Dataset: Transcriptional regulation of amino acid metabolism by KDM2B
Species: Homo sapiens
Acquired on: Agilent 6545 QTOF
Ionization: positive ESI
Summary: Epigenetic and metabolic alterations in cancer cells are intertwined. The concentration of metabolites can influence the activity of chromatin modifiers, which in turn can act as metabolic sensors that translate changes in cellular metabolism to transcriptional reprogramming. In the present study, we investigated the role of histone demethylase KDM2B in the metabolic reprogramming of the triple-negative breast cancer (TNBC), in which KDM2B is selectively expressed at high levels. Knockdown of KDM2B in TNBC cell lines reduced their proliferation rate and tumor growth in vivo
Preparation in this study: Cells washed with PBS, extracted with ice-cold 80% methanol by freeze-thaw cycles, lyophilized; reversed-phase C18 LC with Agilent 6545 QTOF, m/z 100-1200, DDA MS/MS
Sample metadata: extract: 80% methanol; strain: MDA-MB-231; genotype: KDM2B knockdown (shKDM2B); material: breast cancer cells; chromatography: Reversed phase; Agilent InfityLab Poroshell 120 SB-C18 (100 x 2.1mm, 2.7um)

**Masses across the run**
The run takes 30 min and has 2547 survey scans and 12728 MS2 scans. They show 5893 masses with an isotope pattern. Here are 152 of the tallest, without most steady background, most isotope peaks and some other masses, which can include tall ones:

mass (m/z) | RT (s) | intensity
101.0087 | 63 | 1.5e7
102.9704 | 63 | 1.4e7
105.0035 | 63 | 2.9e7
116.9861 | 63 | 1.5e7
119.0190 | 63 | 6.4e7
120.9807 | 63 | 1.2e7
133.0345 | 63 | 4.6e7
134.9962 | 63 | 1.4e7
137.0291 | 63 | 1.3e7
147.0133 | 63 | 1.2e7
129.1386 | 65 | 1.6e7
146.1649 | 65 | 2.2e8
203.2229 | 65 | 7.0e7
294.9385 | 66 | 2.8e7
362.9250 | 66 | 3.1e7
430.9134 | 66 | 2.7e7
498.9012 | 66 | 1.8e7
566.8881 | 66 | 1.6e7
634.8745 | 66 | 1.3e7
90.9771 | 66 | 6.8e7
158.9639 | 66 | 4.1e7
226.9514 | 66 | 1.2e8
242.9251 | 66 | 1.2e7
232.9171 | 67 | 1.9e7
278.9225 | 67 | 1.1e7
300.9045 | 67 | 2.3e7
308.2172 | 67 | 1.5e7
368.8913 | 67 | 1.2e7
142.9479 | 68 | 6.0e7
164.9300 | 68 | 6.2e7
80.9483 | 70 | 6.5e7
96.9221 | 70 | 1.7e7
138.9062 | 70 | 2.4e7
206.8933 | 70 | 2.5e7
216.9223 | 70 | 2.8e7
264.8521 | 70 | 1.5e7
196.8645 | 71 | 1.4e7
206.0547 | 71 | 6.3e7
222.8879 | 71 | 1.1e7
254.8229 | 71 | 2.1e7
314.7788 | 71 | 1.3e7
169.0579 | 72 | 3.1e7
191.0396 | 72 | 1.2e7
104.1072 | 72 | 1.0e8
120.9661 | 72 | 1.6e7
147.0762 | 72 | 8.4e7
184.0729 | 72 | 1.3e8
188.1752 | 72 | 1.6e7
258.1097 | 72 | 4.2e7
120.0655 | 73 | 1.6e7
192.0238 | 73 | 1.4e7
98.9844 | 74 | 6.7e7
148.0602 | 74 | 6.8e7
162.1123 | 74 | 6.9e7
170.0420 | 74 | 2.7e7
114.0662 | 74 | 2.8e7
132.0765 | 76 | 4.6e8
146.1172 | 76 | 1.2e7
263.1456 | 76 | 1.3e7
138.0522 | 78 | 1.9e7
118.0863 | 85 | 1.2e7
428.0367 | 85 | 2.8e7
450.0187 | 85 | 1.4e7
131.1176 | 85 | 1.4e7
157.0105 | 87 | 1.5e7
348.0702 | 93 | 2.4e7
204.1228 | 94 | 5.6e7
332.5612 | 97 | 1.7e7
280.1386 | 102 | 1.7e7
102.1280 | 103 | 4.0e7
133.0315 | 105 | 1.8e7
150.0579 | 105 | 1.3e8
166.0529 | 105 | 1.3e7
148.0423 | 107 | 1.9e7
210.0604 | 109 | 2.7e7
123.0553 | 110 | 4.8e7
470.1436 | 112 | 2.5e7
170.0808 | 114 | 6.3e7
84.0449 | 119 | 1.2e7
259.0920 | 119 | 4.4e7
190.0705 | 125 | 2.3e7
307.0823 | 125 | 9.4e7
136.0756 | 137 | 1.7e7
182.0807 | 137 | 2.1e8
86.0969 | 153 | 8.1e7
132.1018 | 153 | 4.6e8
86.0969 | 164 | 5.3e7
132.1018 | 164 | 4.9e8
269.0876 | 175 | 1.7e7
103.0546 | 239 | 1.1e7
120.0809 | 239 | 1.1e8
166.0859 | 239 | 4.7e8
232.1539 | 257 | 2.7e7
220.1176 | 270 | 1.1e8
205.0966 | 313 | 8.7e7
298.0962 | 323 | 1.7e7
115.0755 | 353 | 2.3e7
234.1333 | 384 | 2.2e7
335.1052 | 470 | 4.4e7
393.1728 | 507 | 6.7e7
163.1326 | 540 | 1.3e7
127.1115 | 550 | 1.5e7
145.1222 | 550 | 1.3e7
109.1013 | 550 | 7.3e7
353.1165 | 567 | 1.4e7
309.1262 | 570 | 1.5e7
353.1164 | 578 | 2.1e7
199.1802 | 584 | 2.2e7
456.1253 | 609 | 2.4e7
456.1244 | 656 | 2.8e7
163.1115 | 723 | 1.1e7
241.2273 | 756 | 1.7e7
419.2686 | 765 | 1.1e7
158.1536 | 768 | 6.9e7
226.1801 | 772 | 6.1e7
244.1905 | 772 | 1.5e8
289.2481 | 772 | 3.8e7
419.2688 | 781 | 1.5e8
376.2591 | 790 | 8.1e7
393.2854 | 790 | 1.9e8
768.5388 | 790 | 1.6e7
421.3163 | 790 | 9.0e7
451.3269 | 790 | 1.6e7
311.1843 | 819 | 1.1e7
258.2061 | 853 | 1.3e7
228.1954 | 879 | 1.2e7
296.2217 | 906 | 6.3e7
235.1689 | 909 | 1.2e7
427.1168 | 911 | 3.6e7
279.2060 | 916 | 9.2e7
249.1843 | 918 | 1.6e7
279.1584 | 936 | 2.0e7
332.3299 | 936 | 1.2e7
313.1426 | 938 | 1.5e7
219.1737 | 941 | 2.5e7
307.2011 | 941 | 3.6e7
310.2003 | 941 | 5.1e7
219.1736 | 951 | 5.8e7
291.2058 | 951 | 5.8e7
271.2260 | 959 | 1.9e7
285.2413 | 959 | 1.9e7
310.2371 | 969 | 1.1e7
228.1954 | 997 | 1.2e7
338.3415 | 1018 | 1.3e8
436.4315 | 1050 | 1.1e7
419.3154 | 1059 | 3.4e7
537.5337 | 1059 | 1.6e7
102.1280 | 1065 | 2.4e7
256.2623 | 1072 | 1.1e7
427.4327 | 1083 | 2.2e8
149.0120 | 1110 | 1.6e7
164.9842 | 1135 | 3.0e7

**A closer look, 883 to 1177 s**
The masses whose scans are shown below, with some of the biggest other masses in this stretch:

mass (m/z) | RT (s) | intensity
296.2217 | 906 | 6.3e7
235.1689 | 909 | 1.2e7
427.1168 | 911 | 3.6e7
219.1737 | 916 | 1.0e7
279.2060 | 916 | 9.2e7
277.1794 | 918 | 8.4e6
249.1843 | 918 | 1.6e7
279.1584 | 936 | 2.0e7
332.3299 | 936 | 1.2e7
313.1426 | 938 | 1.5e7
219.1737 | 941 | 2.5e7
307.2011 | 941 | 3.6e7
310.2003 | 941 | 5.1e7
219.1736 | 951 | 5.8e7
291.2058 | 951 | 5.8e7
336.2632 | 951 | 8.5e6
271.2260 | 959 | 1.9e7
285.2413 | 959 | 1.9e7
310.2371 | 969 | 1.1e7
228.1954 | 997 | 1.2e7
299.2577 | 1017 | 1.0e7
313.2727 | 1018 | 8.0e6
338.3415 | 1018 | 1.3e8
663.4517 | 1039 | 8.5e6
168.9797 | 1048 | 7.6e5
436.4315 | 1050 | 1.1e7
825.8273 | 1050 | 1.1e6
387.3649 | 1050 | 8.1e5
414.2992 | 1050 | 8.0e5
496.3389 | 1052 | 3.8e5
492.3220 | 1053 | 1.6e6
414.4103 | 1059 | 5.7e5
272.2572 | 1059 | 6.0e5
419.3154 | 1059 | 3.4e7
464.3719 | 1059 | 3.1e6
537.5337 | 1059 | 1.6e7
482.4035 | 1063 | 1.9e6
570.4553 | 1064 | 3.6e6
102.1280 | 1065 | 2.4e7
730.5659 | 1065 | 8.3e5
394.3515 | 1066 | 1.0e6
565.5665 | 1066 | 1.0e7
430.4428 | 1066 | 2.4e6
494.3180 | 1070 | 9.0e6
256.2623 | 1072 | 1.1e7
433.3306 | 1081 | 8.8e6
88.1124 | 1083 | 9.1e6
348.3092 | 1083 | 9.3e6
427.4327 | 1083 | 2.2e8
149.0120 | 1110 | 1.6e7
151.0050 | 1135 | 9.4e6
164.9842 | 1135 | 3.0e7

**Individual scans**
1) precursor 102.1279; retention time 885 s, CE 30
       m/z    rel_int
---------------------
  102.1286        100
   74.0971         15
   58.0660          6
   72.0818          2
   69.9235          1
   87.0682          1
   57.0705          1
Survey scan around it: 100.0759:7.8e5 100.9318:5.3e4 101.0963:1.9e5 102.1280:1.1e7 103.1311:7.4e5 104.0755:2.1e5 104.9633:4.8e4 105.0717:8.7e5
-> Likely Triethylamine, CCN(CC)CC (C6H15N, [M+H]+). Class: Organonitrogen compounds.
Structure candidates for C6H15N [M+H]+, most likely first: Triethylamine, CCN(CC)CC: 0.77; something else: 0.23
Peaks: 102.1286 = C6H16N+ precursor; 74.0971 = C4H12N+ loss of C2H4; 72.0818 = C4H10N+ loss of C2H6; 58.0660 = C3H8N+ loss of C3H8; 57.0705 = C4H9+ loss of C2H7N

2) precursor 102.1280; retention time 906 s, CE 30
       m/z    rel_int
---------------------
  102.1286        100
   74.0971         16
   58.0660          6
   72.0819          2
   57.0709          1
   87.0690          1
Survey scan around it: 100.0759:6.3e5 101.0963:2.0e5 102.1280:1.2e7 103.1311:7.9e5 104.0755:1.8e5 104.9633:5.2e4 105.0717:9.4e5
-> Likely Triethylamine, CCN(CC)CC (C6H15N, [M+H]+). Class: Organonitrogen compounds.
Structure candidates for C6H15N [M+H]+, most likely first: Triethylamine, CCN(CC)CC: 0.78; something else: 0.22
Peaks: 102.1286 = C6H16N+ precursor; 74.0971 = C4H12N+ loss of C2H4; 72.0819 = C4H10N+ loss of C2H6; 58.0660 = C3H8N+ loss of C3H8; 57.0709 = C4H9+ loss of C2H7N

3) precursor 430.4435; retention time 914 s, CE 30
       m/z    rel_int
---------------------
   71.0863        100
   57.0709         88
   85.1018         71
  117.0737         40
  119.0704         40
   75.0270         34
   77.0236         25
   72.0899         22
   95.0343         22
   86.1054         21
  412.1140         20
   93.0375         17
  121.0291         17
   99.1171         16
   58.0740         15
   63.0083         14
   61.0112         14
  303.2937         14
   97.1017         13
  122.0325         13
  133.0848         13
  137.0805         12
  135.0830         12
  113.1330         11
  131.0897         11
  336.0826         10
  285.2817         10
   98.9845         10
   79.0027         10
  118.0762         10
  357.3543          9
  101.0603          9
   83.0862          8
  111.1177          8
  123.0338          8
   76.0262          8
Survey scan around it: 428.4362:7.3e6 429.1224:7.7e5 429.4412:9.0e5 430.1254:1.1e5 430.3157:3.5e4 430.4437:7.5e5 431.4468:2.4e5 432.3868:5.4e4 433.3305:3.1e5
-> By mass alone: 119.0704 C5H11O3+, 113.1330 C8H17+, 111.1177 C8H15+, 101.0603 C5H9O2+, 99.1171 C7H15+, 97.1017 C7H13+, 85.1018 C6H13+, 83.0862 C6H11+, 77.0236 C2H5O3+, 71.0863 C5H11+.

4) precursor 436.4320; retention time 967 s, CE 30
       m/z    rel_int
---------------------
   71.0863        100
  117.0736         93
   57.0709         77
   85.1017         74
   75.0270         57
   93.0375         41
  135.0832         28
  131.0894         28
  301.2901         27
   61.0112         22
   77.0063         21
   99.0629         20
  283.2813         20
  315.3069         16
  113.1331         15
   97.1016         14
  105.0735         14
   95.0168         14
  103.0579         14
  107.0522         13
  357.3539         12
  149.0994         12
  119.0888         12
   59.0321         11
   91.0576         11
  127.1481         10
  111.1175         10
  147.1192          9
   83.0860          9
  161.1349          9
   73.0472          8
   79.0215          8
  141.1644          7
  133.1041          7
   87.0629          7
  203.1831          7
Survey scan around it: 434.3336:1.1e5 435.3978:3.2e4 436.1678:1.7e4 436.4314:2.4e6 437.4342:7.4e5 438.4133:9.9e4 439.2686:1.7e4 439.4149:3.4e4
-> By mass alone: 141.1644 C10H21+, 127.1481 C9H19+, 113.1331 C8H17+, 111.1175 C8H15+, 97.1016 C7H13+, 85.1017 C6H13+, 83.0860 C6H11+, 71.0863 C5H11+.

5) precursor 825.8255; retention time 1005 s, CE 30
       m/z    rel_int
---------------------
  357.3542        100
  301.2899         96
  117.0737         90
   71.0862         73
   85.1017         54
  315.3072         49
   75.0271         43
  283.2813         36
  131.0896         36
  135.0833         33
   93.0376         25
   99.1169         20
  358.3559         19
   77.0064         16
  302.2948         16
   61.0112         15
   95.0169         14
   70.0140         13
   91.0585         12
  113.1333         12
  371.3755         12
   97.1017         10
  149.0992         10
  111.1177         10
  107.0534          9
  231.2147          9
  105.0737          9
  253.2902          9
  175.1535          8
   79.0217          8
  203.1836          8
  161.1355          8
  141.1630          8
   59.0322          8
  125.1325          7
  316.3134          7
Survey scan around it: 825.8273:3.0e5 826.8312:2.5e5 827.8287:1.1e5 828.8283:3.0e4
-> By mass alone: 125.1325 C9H17+, 113.1333 C8H17+, 111.1177 C8H15+, 99.1169 C7H15+, 97.1017 C7H13+, 85.1017 C6H13+, 71.0862 C5H11+.

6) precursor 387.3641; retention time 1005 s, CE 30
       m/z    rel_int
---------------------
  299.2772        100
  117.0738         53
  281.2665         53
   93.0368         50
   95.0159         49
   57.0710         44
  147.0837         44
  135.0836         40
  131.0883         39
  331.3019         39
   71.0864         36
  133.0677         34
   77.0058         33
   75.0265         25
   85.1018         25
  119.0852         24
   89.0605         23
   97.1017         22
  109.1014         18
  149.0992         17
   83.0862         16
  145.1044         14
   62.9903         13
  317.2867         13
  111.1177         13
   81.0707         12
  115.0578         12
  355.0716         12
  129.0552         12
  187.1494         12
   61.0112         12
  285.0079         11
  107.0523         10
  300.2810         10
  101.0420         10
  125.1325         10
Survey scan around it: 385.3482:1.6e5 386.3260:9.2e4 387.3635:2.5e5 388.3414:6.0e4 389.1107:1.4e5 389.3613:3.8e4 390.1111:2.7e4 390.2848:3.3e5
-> By mass alone: 129.0552 C6H9O3+, 125.1325 C9H17+, 111.1177 C8H15+, 109.1014 C8H13+, 97.1017 C7H13+, 89.0605 C4H9O2+, 85.1018 C6H13+, 83.0862 C6H11+. Possible markers: 89.0605 (polyethylene glycol unit).

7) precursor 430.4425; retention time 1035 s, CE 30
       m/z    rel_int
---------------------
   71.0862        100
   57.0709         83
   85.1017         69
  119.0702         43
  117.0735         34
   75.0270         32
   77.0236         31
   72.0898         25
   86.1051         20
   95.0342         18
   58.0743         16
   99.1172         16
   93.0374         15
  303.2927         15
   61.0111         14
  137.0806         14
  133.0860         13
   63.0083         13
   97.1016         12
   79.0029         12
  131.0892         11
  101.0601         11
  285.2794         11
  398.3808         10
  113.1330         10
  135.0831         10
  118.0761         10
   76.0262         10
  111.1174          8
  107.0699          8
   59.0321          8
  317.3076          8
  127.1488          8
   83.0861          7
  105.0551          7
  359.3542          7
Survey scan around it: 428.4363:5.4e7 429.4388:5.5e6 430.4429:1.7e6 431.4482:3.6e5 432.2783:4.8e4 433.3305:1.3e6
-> By mass alone: 133.0860 C6H13O3+, 127.1488 C9H19+, 119.0702 C5H11O3+, 113.1330 C8H17+, 111.1174 C8H15+, 105.0551 C4H9O3+, 101.0601 C5H9O2+, 99.1172 C7H15+, 97.1016 C7H13+, 85.1017 C6H13+, 83.0861 C6H11+, 77.0236 C2H5O3+, 71.0862 C5H11+.

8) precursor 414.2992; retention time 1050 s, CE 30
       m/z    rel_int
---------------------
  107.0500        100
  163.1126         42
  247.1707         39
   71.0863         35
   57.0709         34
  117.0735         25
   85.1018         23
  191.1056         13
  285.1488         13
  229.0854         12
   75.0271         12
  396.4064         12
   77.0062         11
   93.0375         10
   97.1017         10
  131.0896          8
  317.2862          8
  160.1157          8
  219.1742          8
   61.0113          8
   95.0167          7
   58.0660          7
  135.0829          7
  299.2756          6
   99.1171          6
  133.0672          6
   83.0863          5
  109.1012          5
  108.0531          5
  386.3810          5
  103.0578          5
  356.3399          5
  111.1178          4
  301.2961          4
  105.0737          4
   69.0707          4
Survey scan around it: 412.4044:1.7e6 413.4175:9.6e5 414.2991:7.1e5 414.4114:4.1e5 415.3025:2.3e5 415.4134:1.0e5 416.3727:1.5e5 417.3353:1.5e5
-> Ion C26H40NO3+, likely [M+NH4]+ of C26H36O3; structure open.
Peaks: 285.1488 = C18H21O3+; 247.1707 = C16H23O2+; 219.1742 = C15H23O+; 163.1126 = C11H15O+; 111.1178 = C8H15+; 109.1012 = C8H13+; 107.0500 = C7H7O+; 99.1171 = C7H15+; 97.1017 = C7H13+; 85.1018 = C6H13+; 83.0863 = C6H11+; 71.0863 = C5H11+; 69.0707 = C5H9+; 57.0709 = C4H9+

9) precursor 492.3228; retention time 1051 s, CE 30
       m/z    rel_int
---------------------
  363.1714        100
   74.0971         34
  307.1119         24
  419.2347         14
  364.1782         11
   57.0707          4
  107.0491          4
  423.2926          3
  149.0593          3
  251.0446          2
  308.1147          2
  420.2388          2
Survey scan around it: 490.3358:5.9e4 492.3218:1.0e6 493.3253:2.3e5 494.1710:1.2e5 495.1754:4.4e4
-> Best ion formula, uncertain: C28H47NO4P+.

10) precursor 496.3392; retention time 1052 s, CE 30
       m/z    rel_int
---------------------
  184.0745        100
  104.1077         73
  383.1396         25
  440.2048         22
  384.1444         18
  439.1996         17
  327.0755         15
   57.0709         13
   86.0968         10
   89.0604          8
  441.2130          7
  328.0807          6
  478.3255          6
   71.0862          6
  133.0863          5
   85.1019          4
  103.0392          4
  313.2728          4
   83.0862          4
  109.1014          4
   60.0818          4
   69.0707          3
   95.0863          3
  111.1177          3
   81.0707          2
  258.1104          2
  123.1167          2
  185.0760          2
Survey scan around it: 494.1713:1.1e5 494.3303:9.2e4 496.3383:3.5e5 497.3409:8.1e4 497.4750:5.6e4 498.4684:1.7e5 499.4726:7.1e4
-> Fragments are those of a lysophosphatidylcholine. Mass fits LPC 16:0, C24H50NO7P, as [M+H]+. The spectrum gives chain length, not branching or attachment site.
Peaks: 184.0745 = C5H15NO4P+; 104.1077 = C5H14NO+; 86.0968 = C5H12N+; 85.1019 = C6H13+; 71.0862 = C5H11+; 57.0709 = C4H9+

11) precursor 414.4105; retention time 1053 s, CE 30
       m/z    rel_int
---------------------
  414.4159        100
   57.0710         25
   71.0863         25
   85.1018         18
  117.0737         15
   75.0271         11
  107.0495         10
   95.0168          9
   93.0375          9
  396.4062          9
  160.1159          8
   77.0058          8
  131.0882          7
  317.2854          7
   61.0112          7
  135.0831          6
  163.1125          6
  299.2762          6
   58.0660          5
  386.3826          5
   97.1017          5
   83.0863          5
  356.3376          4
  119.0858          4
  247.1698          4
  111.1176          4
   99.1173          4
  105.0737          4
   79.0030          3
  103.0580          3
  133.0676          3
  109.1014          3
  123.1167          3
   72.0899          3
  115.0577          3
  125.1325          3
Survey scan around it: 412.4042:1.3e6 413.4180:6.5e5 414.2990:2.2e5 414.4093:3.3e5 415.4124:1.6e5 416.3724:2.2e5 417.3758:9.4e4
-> Mass differences fit C2H4 to 386.3826. By mass alone: 163.1125 C11H15O+, 125.1325 C9H17+, 119.0858 C9H11+, 111.1176 C8H15+, 109.1014 C8H13+, 107.0495 C7H7O+, 99.1173 C7H15+, 97.1017 C7H13+, 85.1018 C6H13+, 83.0863 C6H11+.

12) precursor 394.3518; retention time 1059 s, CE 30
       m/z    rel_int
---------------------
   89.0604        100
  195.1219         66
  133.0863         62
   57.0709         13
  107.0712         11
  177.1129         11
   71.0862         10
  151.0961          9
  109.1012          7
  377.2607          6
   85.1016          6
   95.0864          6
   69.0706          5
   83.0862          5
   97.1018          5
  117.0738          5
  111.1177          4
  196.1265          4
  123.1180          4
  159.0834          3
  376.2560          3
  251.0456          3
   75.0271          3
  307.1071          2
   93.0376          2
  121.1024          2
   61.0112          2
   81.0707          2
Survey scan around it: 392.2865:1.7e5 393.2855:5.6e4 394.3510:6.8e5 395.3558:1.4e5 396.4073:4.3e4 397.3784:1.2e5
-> Ion C21H48NO5+, likely [M+NH4]+ of C21H44O5; structure open. Class: Organooxygen compounds.
Peaks: 151.0961 = C6H15O4+; 111.1177 = C8H15+; 109.1012 = C8H13+; 107.0712 = C4H11O3+; 97.1018 = C7H13+; 95.0864 = C7H11+; 85.1016 = C6H13+; 83.0862 = C6H11+; 71.0862 = C5H11+; 69.0706 = C5H9+; 57.0709 = C4H9+

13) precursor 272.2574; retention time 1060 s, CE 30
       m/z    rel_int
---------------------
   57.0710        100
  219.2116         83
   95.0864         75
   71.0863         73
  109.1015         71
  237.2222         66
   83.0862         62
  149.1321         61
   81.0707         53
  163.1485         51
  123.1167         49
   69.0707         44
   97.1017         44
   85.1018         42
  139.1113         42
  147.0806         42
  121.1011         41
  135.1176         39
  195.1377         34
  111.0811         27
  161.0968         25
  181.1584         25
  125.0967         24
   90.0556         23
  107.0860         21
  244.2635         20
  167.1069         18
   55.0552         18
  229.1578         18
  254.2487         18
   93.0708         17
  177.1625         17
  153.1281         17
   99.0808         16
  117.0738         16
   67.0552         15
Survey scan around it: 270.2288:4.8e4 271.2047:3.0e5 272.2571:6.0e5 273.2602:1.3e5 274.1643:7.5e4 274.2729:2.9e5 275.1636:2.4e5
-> The ion is C16H34NO2+. Class: Fatty Acyls.
Peaks: 254.2487 = C16H32NO+ loss of H2O; 244.2635 = C15H34NO+ loss of CO; 237.2222 = C16H29O+ loss of H2O + NH3; 219.2116 = C16H27+ loss of 2 H2O + NH3; 149.1321 = C11H17+; 139.1113 = C9H15O+; 135.1176 = C10H15+; 125.0967 = C8H13O+; 123.1167 = C9H15+; 121.1011 = C9H13+; 111.0811 = C7H11O+; 109.1015 = C8H13+; 107.0860 = C8H11+; 99.0808 = C6H11O+; 97.1017 = C7H13+; 95.0864 = C7H11+; 93.0708 = C7H9+; 85.1018 = C6H13+; 83.0862 = C6H11+; 81.0707 = C6H9+; 71.0863 = C5H11+; 69.0707 = C5H9+; 67.0552 = C5H7+; 57.0710 = C4H9+; 55.0552 = C4H7+

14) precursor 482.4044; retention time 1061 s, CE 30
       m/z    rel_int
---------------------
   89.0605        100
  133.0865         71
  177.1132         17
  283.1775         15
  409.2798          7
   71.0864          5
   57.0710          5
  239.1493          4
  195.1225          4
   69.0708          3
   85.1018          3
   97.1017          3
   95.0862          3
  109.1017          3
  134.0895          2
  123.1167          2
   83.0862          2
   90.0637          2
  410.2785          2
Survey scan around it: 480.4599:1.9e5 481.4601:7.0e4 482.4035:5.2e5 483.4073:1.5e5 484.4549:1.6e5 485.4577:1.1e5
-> Ion C25H56NO7+, likely [M+NH4]+ of C25H52O7; structure open. Class: Organooxygen compounds.
Peaks: 71.0864 = C5H11+; 57.0710 = C4H9+

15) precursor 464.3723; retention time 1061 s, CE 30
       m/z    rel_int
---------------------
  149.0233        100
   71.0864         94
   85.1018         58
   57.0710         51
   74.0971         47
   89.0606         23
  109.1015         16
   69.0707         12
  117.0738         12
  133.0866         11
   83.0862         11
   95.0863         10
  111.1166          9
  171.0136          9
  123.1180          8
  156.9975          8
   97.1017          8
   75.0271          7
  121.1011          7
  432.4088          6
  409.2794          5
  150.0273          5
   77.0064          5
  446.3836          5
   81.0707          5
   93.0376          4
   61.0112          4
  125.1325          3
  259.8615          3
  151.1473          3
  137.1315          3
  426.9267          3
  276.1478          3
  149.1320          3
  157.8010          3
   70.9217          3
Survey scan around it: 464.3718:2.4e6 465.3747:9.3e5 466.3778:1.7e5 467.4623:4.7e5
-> The ion is C28H50NO4+.
Peaks: 149.0233 = C8H5O3+; 123.1180 = C9H15+; 121.1011 = C9H13+; 111.1166 = C8H15+; 109.1015 = C8H13+; 97.1017 = C7H13+; 95.0863 = C7H11+; 85.1018 = C6H13+; 83.0862 = C6H11+; 81.0707 = C6H9+; 71.0864 = C5H11+; 69.0707 = C5H9+; 57.0710 = C4H9+

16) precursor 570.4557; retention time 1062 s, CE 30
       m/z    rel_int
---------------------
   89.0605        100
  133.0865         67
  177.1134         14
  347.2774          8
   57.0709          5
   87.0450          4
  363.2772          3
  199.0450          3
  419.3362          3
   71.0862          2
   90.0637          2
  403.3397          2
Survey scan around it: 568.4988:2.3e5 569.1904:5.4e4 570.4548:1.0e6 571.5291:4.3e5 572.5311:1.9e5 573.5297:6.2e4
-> Ion C29H64NO9+, likely [M+NH4]+ of C29H60O9; structure open. Class: Organooxygen compounds.
Structure candidates for C29H60O9 [M+NH4]+, most likely first: CCCCCCCCCCCC(C)OCCOCCOCCOCCOCCOCCOCCOCCO: 0.26; CCCCCCCCCCCCCOCCOCCOCCOCCOCCOCCOCCOCCO: 0.14; CCCCCCCCCCC(CC)OCCOCCOCCOCCOCCOCCOCCOCCO (in silico): 0.04; CCCCCCC(CCCCCC)OCCOCCOCCOCCOCCOCCOCCOCCO (in silico): 0.03; something else: 0.53
Peaks: 177.1134 = C8H17O4+; 133.0865 = C6H13O3+; 89.0605 = C4H9O2+; 57.0709 = C4H9+

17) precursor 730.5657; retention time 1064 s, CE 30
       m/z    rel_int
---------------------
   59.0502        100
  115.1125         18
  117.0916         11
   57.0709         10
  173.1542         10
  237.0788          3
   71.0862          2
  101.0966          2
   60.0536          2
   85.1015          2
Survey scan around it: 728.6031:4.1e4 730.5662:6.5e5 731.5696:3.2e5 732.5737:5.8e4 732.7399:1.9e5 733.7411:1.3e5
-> Ion C37H80NO12+, likely [M+NH4]+ of C37H76O12; structure open. Class: Organooxygen compounds.
Structure candidates for C37H76O12 [M+NH4]+, most likely first: CCCCOCC(C)OCC(C)OCC(C)OCC(C)OCC(C)OCC(C)OCC(C)OCC(C)OCC(C)OCC(C)OCC(C)O: 0.35; CCCCOC(C)COC(C)COC(C)COC(C)COC(C)COC(C)COC(C)COC(C)COC(C)COC(C)COC(C)CO: 0.20; CCCCOCCCOCCCOCCCOCCCOCCCOCCCOCCCOCCCOCCCOCCCOCCCO: 0.03; something else: 0.42
Peaks: 173.1542 = C10H21O2+; 117.0916 = C6H13O2+; 115.1125 = C7H15O+; 59.0502 = C3H7O+; 57.0709 = C4H9+

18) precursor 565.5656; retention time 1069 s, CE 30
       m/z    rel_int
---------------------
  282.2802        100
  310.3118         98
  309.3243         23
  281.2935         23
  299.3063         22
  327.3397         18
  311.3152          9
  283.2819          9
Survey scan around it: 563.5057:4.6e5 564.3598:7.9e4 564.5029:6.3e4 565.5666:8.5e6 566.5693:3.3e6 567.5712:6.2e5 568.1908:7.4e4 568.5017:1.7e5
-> Likely N-[2-(hexadecanoylamino)ethyl]octadecanamide, CCCCCCCCCCCCCCCCCC(=O)NCCNC(=O)CCCCCCCCCCCCCCC or a close isomer (C36H72N2O2, [M+H]+). Class: Fatty Acyls.
Peaks: 310.3118 = C20H40NO+; 299.3063 = C18H39N2O+; 282.2802 = C18H36NO+

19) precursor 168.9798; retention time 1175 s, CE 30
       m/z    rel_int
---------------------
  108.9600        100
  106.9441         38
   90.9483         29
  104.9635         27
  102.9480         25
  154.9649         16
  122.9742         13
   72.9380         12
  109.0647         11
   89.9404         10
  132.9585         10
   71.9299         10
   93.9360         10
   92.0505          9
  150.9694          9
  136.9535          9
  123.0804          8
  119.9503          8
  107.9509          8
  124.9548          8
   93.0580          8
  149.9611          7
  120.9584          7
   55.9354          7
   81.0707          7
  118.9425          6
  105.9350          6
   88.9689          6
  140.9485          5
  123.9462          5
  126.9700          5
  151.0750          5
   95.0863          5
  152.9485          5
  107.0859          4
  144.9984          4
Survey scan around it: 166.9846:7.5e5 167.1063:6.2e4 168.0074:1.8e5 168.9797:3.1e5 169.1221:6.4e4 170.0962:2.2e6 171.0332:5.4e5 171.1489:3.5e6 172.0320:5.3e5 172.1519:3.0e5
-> Likely inorganic or metal-containing ion.

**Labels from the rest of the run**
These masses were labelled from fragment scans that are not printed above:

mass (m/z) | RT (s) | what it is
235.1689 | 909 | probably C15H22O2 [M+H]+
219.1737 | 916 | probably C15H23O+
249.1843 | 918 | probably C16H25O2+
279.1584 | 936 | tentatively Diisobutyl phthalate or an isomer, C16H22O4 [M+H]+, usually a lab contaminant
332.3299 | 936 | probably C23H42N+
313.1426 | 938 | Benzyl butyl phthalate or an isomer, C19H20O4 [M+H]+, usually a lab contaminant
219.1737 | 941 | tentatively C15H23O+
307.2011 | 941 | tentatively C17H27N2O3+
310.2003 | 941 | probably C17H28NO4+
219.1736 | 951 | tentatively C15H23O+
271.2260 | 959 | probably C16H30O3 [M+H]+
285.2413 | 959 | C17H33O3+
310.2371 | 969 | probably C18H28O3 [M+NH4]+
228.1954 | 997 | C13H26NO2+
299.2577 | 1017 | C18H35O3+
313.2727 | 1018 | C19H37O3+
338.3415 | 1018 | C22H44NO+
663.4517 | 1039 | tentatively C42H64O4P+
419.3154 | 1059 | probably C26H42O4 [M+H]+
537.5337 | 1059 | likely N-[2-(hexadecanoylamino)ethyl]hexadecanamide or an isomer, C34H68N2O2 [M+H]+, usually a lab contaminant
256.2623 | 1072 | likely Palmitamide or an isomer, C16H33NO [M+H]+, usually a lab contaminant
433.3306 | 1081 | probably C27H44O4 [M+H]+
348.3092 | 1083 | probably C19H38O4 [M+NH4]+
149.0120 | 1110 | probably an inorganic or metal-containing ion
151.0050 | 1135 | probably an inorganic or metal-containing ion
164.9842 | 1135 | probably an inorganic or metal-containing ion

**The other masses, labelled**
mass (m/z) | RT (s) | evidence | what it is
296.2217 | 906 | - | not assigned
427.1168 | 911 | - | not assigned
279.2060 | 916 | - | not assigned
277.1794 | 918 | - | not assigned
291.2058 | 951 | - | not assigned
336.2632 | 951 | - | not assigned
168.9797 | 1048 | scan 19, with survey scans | probably an isotope peak of 166.9846
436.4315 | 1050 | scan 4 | not assigned
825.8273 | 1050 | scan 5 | not assigned
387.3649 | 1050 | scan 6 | not assigned
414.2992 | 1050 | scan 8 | probably C26H36O3 [M+NH4]+
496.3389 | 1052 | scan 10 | LPC 16:0, C24H50NO7P [M+H]+
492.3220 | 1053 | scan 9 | tentatively C28H47NO4P+
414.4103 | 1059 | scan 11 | not assigned
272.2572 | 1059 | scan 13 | C16H34NO2+
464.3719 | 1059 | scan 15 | C28H50NO4+
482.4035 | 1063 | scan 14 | probably C25H52O7 [M+NH4]+, in a PEG-type series, so probably a contaminant
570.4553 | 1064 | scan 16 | probably C29H60O9 [M+NH4]+, in a PEG-type series, so probably a contaminant
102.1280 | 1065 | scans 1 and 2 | likely Triethylamine, C6H15N [M+H]+, usually a lab contaminant
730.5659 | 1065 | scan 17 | probably C37H76O12 [M+NH4]+
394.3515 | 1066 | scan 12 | probably C21H44O5 [M+NH4]+, in a PEG-type series, so probably a contaminant
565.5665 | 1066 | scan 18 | likely N-[2-(hexadecanoylamino)ethyl]octadecanamide or an isomer, C36H72N2O2 [M+H]+, usually a lab contaminant
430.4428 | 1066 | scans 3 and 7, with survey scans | probably an isotope peak of 427.4327
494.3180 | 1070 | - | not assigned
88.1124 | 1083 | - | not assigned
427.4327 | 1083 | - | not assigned